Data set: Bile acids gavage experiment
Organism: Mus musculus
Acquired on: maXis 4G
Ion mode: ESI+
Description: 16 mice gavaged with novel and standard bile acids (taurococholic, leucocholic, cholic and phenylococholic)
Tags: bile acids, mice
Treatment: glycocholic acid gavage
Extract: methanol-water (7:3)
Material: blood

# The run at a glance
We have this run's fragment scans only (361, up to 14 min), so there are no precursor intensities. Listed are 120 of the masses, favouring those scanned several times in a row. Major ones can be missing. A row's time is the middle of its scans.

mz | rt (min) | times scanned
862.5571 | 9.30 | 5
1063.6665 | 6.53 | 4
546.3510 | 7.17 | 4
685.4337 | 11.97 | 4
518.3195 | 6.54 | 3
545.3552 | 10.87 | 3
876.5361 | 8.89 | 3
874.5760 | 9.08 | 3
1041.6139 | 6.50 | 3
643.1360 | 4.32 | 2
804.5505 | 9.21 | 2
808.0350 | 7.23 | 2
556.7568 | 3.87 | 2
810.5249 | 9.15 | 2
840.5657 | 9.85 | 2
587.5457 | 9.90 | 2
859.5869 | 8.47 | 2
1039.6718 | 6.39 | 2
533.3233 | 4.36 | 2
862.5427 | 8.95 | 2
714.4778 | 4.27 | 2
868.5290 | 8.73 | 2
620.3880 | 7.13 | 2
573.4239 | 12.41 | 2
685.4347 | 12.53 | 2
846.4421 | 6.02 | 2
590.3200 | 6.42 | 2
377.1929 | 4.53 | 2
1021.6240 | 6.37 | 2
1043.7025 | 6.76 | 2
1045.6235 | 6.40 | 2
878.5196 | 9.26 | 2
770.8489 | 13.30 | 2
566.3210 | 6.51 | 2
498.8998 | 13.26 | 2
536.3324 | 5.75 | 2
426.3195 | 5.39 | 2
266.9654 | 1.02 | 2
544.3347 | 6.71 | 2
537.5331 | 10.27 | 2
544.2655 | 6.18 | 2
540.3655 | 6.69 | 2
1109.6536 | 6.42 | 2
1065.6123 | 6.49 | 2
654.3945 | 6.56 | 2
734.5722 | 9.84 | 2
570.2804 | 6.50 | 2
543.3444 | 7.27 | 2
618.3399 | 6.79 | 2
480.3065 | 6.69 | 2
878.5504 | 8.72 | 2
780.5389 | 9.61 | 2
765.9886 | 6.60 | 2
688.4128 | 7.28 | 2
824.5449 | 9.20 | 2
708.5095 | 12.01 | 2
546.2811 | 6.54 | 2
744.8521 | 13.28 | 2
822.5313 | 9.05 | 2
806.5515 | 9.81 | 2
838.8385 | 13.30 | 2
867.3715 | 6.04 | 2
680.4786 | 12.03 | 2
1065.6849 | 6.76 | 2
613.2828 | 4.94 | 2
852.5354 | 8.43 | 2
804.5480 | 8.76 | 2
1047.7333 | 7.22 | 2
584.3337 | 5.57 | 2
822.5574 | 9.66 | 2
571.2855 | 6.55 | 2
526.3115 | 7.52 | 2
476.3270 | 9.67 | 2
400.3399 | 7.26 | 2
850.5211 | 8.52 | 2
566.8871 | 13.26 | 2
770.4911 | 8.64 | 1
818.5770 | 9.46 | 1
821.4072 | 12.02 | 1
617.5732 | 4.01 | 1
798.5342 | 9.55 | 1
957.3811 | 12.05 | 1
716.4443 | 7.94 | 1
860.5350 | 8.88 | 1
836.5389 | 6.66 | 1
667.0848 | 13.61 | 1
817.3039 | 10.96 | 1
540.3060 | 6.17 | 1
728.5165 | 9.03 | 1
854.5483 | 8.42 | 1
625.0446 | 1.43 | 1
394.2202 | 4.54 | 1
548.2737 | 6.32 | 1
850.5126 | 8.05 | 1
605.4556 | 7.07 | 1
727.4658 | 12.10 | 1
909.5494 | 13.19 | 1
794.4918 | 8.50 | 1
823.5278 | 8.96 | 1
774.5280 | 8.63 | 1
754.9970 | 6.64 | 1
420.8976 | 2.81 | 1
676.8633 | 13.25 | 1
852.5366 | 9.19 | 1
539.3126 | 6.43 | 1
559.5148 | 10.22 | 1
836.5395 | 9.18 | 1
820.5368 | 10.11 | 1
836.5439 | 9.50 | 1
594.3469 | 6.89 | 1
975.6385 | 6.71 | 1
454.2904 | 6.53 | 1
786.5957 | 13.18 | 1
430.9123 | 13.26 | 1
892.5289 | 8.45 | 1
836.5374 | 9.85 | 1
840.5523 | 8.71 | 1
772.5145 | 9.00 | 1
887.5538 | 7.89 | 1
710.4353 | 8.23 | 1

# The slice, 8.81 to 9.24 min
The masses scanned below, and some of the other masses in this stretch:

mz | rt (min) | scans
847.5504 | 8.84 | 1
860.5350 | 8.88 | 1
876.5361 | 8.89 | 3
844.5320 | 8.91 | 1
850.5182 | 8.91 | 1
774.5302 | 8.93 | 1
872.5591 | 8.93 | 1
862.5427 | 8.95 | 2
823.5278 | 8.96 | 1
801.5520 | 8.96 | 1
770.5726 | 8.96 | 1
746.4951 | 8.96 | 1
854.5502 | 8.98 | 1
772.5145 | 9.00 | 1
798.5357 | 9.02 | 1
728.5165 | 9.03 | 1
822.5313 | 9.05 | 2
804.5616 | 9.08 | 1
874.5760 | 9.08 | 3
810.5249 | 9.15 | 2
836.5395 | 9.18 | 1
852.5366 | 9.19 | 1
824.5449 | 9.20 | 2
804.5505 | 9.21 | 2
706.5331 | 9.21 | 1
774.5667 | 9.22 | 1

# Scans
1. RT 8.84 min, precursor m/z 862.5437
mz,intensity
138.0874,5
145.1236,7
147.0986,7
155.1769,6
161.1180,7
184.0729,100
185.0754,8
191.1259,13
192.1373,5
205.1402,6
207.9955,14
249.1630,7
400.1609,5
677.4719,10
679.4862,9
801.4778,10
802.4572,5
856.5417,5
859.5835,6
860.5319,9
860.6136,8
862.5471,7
Tentatively the lipid PC 40:9;O2 (C48H78NO10P, [M+H]+). The selected precursor is its M+2 isotope peak.

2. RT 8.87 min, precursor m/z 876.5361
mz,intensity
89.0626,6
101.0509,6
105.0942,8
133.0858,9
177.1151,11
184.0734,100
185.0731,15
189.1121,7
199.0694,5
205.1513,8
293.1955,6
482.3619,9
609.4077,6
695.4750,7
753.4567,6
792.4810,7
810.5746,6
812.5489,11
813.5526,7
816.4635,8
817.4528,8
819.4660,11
Tentative composition C48H79NO11P+.
Annotated peaks:
  819.4660 C44H70NO11P+•
  792.4810 C43H71NO10P+ (loss of C5H8O)
  609.4077 C38H58O4P+
  293.1955 C14H29O6+
  189.1121 C9H17O4+
  177.1151 C11H15NO+•
Possible structures for C48H78NO11P [M+H]+ (probability):
  0.10 CCC=CCC(O)C=CC=CC=CC(O)CC=CCC=CCCC(=O)OCC(COP(=O)([O-])OCC[N+](C)(C)C)OC(=O)CCCCCCCCc1oc(CCC)c(C)c1C
  0.07 CCC=CCC(O)C=CC=CCC=CC=CC(O)C=CCCCC(=O)OC(COC(=O)CCCCCCCCc1oc(CCC)c(C)c1C)COP(=O)([O-])OCC[N+](C)(C)C
  0.03 CCC=CCC(O)C=CC=CCC=CC=CC(O)C=CCCCC(=O)OCC(COP(=O)([O-])OCC[N+](C)(C)C)OC(=O)CCCCCCCCc1oc(CCC)c(C)c1C
  0.80 not listed

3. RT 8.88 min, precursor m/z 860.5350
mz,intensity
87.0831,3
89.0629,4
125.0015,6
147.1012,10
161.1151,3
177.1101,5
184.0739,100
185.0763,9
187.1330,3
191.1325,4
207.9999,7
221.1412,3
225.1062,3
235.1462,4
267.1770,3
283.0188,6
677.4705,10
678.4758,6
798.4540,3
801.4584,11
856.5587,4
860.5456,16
C48H79NO10P+; most likely C48H78NO10P as [M+H]+. No structure assigned.
Annotated peaks:
  860.5456 C48H79NO10P+ precursor
  677.4705 C43H66O4P+
  207.9999 C5H7NO6P+
  147.1012 C7H15O3+

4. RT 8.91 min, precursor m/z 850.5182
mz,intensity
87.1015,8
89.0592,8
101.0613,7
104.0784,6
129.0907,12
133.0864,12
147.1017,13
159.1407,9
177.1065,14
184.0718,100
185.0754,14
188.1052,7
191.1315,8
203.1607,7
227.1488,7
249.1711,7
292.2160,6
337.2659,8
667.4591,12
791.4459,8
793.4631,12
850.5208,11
Tentative composition C46H77NO11P+.

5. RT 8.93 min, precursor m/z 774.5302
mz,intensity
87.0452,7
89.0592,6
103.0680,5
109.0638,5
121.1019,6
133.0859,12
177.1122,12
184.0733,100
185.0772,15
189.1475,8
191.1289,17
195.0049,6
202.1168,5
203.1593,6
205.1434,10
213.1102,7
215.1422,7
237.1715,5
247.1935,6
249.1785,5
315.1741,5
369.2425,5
Tentatively the lipid PS 35:2 (C41H76NO10P, [M+H]+). A better scan would help confirm this.
Annotated peaks:
  237.1715 C11H25O5+
  215.1422 C15H19O+
  205.1434 C10H21O4+
  195.0049 C5H8O6P+
  191.1289 C9H19O4+
  189.1475 C10H21O3+
  121.1019 C9H13+
  109.0638 C7H9O+
  87.0452 C4H7O2+

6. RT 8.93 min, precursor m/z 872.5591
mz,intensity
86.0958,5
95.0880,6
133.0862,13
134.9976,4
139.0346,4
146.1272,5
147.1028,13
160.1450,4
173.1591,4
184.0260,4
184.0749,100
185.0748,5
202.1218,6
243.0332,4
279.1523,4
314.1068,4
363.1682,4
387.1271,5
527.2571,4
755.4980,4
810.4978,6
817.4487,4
Tentative composition C46H83NO12P+. Likely class: Glycerophospholipids.
Annotated peaks:
  810.4978 C43H73NO11P+
  202.1218 C13H16NO+
  147.1028 C7H15O3+
  86.0958 C5H12N+

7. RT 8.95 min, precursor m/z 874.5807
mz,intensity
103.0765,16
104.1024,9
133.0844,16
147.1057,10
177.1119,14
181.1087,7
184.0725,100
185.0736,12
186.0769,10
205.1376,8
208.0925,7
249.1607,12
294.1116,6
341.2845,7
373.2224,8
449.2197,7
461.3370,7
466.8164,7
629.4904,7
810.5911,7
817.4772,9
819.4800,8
Tentative composition C46H85NO12P+. A better scan would help confirm this.
Annotated peaks:
  449.2197 C24H33O8+
  373.2224 C19H33O7+
  341.2845 C24H37O+
  249.1607 C12H26O3P+
  181.1087 C7H17O5+
  103.0765 C5H11O2+

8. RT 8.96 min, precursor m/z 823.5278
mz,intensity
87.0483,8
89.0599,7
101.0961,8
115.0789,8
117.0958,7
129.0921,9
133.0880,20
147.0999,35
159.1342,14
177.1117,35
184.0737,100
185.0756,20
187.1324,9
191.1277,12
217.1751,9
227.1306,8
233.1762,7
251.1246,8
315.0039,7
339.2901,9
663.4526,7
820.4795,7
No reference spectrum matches. No confident formula. Low-mass fragments fit 129.0921 C7H13O2+, 89.0599 C4H9O2+.

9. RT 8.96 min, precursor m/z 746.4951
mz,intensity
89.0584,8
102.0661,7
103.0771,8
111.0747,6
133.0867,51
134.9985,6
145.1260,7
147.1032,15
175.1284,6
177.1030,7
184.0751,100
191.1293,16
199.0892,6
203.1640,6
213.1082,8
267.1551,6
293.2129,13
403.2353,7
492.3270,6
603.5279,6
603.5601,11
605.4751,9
Tentative composition C39H73NO10P+.
Annotated peaks:
  605.4751 C37H65O6+
  293.2129 C18H29O3+
  203.1640 C11H23O3+
  191.1293 C9H19O4+

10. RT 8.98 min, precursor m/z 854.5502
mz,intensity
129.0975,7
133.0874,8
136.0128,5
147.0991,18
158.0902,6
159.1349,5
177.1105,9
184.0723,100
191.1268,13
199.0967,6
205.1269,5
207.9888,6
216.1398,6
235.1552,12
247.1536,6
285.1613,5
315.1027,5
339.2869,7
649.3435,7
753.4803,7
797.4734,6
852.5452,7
C46H81NO11P+; most likely C46H80NO11P as [M+H]+. No structure assigned.
Annotated peaks:
  315.1027 C21H15O3+
  285.1613 C15H26O3P+
  247.1536 C12H23O5+
  235.1552 C11H23O5+
  216.1398 C14H18NO+
  199.0967 C10H15O4+
  191.1268 C9H19O4+
Possible structures for C46H80NO11P [M+H]+ (probability):
  0.05 CCC=CCC(O)C=CC1C2CC(OO2)C1CC=CCCCC(=O)OC(COC(=O)CCCCCCCC=CCCCCCCCC)COP(=O)([O-])OCC[N+](C)(C)C
  0.04 PC(18:4(6Z,9Z,12Z,15Z)/PGF1alpha), CCC=CCC=CCC=CCC=CCCCCC(=O)OCC(COP(=O)([O-])OCC[N+](C)(C)C)OC(=O)CCCCCCC1C(O)CC(O)C1C=CC(O)CCCCC
  0.91 not listed

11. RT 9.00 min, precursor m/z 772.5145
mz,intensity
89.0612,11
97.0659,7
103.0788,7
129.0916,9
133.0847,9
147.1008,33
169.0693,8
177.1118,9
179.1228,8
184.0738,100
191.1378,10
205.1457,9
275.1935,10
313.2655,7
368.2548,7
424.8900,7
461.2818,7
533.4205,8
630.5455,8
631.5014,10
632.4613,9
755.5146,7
Tentative composition C41H75NO10P+. A better scan would help confirm this.
Annotated peaks:
  632.4613 C34H67NO7P+
  630.5455 C40H72NO4+
  533.4205 C33H57O5+
  368.2548 C17H39NO5P+
  147.1008 C7H15O3+
  129.0916 C7H13O2+
  97.0659 C6H9O+

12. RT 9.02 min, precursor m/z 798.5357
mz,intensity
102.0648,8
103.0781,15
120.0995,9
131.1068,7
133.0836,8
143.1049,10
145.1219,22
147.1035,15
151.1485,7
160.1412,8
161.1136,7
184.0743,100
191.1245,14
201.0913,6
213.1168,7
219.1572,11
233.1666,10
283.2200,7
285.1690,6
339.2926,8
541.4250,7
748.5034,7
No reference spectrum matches. No confident formula. Low-mass fragments fit 151.1485 C11H19+.

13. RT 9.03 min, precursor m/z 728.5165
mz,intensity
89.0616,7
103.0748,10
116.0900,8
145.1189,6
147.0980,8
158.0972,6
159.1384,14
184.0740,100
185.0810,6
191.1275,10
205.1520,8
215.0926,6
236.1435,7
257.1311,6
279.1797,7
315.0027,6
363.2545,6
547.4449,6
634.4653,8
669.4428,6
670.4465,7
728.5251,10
Likely the lipid PC 32:3 (C40H74NO8P, [M+H]+).
Annotated peaks:
  728.5251 C40H75NO8P+ precursor
  670.4465 C36H65NO8P+ (loss of C4H10)
  363.2545 C22H35O4+
  236.1435 C17H18N+
  215.0926 C10H15O5+
  191.1275 C9H19O4+
  185.0810 C9H13O4+
  159.1384 C9H19O2+
  158.0972 C11H12N+
  103.0748 C5H11O2+

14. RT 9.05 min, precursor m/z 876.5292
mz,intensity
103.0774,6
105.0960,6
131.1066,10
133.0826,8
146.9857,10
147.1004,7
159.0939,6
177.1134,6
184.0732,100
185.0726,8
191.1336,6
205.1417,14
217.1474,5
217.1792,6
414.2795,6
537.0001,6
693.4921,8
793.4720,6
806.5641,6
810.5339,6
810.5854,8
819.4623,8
Tentative composition C46H80NNaO11P+. This ion alone may not settle the call.
Annotated peaks:
  810.5339 C44H77NO10P+ (loss of C2H3NaO)
  793.4720 C43H70O11P+
  217.1792 C12H25O3+
  131.1066 C7H15O2+

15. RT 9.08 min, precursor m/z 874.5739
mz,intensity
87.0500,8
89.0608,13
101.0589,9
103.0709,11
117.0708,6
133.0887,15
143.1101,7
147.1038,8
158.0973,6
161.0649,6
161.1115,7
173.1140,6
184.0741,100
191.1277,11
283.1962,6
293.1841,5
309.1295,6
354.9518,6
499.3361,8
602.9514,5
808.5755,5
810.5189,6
C46H85NO12P+; most likely C46H84NO12P as [M+H]+. No structure assigned.
Annotated peaks:
  808.5755 C42H83NO11P+ (loss of C4H2O)
  309.1295 C23H17O+
  191.1277 C9H19O4+
  158.0973 C11H12N+
  117.0708 C9H9+
  101.0589 C5H9O2+
Possible structures for C46H84NO12P [M+H]+ (probability):
  0.04 CCCCCCCCC=CCCCCCCCC(=O)OCC(COP(=O)([O-])OCC[N+](C)(C)C)OC(=O)CCCC=CCC1C(O)CC(O)OC1C=CC(O)CCCCC
  0.03 CCC=CCC(O)C=CC1OC(O)CC(O)C1CC=CCCCC(=O)OC(COC(=O)CCCCCCCCCCCCCCCCC)COP(=O)([O-])OCC[N+](C)(C)C
  0.03 CCCCCCCCCCCCCCCCCC(=O)OCC(COP(=O)([O-])OCC[N+](C)(C)C)OC(=O)CCCC=CCC1C2CC(OO2)C1C=CC(CCCCC)OO
  0.90 not listed

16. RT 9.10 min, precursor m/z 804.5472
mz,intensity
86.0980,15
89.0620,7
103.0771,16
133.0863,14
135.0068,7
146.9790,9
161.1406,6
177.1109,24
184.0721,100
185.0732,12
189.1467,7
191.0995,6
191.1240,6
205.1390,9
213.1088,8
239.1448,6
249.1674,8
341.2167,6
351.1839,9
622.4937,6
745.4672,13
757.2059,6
Tentative composition C46H79NO8P+. Likely class: Glycerophospholipids.
Annotated peaks:
  239.1448 C17H19O+

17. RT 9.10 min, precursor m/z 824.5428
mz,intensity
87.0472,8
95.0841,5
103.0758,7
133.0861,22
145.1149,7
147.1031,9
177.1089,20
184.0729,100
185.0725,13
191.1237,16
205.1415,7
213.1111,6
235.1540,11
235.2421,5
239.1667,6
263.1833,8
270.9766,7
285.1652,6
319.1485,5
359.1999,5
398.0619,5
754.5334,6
Tentative composition C45H79NO10P+. A better scan would help confirm this.
Annotated peaks:
  754.5334 C42H77NO8P+ (loss of C3H2O2)
  285.1652 C22H21+
  235.2421 C17H31+
  235.1540 C11H23O5+
  213.1111 C11H17O4+
  147.1031 C7H15O3+
  103.0758 C5H11O2+

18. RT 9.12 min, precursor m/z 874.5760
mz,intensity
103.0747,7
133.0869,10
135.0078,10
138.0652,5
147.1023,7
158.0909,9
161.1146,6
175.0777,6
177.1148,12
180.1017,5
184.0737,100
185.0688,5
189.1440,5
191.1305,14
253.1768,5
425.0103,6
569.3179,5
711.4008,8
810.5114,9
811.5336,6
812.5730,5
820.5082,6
Tentative composition C46H85NO12P+.
Annotated peaks:
  191.1305 C12H17NO+•
  180.1017 C10H14NO2+
  147.1023 C7H15O3+
  103.0747 C5H11O2+

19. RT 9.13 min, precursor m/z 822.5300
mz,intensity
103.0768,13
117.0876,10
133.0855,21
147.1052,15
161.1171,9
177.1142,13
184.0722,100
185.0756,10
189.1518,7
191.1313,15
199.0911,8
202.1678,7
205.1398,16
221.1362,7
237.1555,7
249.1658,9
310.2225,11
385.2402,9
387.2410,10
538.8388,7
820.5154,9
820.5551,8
Tentatively the lipid PS 39:6 (C45H76NO10P, [M+H]+). A better scan would help confirm this.
Annotated peaks:
  310.2225 C14H32NO6+
  249.1658 C19H21+
  191.1313 C12H17NO+•
  161.1171 C8H17O3+
  147.1052 C10H13N+•

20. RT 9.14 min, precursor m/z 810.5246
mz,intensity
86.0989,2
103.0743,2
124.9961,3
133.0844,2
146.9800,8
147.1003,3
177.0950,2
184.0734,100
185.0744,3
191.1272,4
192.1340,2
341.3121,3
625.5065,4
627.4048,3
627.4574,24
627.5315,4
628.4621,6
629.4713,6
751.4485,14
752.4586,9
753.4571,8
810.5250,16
C44H77NO10P+; most likely C44H76NO10P as [M+H]+. No structure assigned. A better scan would help confirm this.
Annotated peaks:
  810.5250 C44H77NO10P+ precursor
  191.1272 C9H19O4+
Possible structures (probability):
  0.16 PC(DiMe(9,3)/DiMe(9,3)), CCCc1oc(CCCCCCCCC(=O)OCC(COP(=O)(O)OCC[N+](C)(C)C)OC(=O)CCCCCCCCc2oc(CCC)c(C)c2C)c(C)c1C as [M]+
  0.09 CCCCCCCCCCCCCCCC(=O)OCC(COP(=O)(O)OCC[N+](C)(C)C)OC(=O)CCCC=CCC1C=CC(=O)C1=CC1OC1CCCCC as [M+H]+
  0.06 CCCCCC(=O)C=CC=CCCCCCCCC(=O)OC(COC(=O)CCCCCCCCc1oc(CCC)c(C)c1C)COP(=O)(O)OCC[N+](C)(C)C as [M+H]+
  0.06 CCCCCC=CCC1C=CC(=O)C1=CC1OC1CCCC(=O)OC(COC(=O)CCCCCCCCCCCCCCC)COP(=O)(O)OCC[N+](C)(C)C as [M]+
  0.06 CCCCCC(=O)C=CC=CCCCCCCCC(=O)OCC(COP(=O)(O)OCC[N+](C)(C)C)OC(=O)CCCCCCCCc1oc(CCC)c(C)c1C as [M+H]+
  0.57 not listed

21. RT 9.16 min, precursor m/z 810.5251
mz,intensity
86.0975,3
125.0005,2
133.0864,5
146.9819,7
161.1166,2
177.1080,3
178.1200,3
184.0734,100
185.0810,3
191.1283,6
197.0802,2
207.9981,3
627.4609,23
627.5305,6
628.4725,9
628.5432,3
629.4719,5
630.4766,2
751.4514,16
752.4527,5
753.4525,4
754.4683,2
C44H77NO10P+; most likely C44H76NO10P as [M+H]+. No structure assigned. A better scan would help confirm this.
Annotated peaks:
  751.4514 C41H68O10P+ (loss of C3H9N)
  191.1283 C9H19O4+
Possible structures (probability):
  0.16 PC(DiMe(9,3)/DiMe(9,3)), CCCc1oc(CCCCCCCCC(=O)OCC(COP(=O)(O)OCC[N+](C)(C)C)OC(=O)CCCCCCCCc2oc(CCC)c(C)c2C)c(C)c1C as [M]+
  0.09 CCCCCCCCCCCCCCCC(=O)OCC(COP(=O)(O)OCC[N+](C)(C)C)OC(=O)CCCC=CCC1C=CC(=O)C1=CC1OC1CCCCC as [M+H]+
  0.06 CCCCCC(=O)C=CC=CCCCCCCCC(=O)OC(COC(=O)CCCCCCCCc1oc(CCC)c(C)c1C)COP(=O)(O)OCC[N+](C)(C)C as [M+H]+
  0.06 CCCCCC=CCC1C=CC(=O)C1=CC1OC1CCCC(=O)OC(COC(=O)CCCCCCCCCCCCCCC)COP(=O)(O)OCC[N+](C)(C)C as [M]+
  0.06 CCCCCC(=O)C=CC=CCCCCCCCC(=O)OCC(COP(=O)(O)OCC[N+](C)(C)C)OC(=O)CCCCCCCCc1oc(CCC)c(C)c1C as [M+H]+
  0.57 not listed

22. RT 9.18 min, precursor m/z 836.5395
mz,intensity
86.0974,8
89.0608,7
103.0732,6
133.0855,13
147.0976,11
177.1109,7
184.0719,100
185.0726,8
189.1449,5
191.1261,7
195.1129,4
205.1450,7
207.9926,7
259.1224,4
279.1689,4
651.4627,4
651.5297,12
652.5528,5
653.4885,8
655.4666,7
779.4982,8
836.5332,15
Tentative composition C46H79NO10P+.
Annotated peaks:
  652.5528 C39H74NO6+
  205.1450 C10H21O4+
  86.0974 C5H12N+

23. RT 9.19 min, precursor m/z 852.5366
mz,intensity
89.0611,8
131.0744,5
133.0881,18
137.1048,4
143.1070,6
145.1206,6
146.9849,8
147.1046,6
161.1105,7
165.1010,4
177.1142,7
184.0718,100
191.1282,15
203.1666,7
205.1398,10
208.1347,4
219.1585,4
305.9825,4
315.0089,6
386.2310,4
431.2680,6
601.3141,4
Tentative composition C46H79NO11P+.

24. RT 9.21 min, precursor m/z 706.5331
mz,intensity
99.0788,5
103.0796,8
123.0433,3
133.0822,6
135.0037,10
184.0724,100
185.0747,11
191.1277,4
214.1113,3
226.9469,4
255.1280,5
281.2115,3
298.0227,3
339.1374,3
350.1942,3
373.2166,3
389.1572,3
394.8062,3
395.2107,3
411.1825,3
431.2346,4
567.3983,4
PC 30:0, C38H76NO8P, [M+H]+; phosphatidylcholine by its class-specific fragments.

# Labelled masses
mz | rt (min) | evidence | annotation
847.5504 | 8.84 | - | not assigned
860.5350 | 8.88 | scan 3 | probably C48H78NO10P [M+H]+
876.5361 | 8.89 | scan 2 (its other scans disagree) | tentatively C48H79NO11P+
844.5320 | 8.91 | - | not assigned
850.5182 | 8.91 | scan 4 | tentatively C46H77NO11P+
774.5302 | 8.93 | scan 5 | tentatively PS 35:2, C41H76NO10P [M+H]+
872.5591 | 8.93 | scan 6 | tentatively C46H83NO12P+
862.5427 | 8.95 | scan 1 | perhaps an isotope peak of C48H79NO10P+
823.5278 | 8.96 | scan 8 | not assigned
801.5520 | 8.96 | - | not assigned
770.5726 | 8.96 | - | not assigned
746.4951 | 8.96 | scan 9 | tentatively C39H73NO10P+
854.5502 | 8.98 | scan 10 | probably C46H80NO11P [M+H]+
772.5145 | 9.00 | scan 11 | tentatively C41H75NO10P+
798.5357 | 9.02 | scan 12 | not assigned
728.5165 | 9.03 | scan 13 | likely PC 32:3, C40H74NO8P [M+H]+
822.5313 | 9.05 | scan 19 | tentatively PS 39:6, C45H76NO10P [M+H]+
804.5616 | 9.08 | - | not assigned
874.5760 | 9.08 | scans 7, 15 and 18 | probably C46H84NO12P [M+H]+
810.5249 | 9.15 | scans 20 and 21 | probably C44H76NO10P [M+H]+
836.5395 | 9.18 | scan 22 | tentatively C46H79NO10P+
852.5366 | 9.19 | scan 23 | tentatively C46H79NO11P+
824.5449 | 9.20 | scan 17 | tentatively C45H79NO10P+
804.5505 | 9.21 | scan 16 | tentatively C46H79NO8P+
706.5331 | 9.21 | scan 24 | PC 30:0, C38H76NO8P [M+H]+
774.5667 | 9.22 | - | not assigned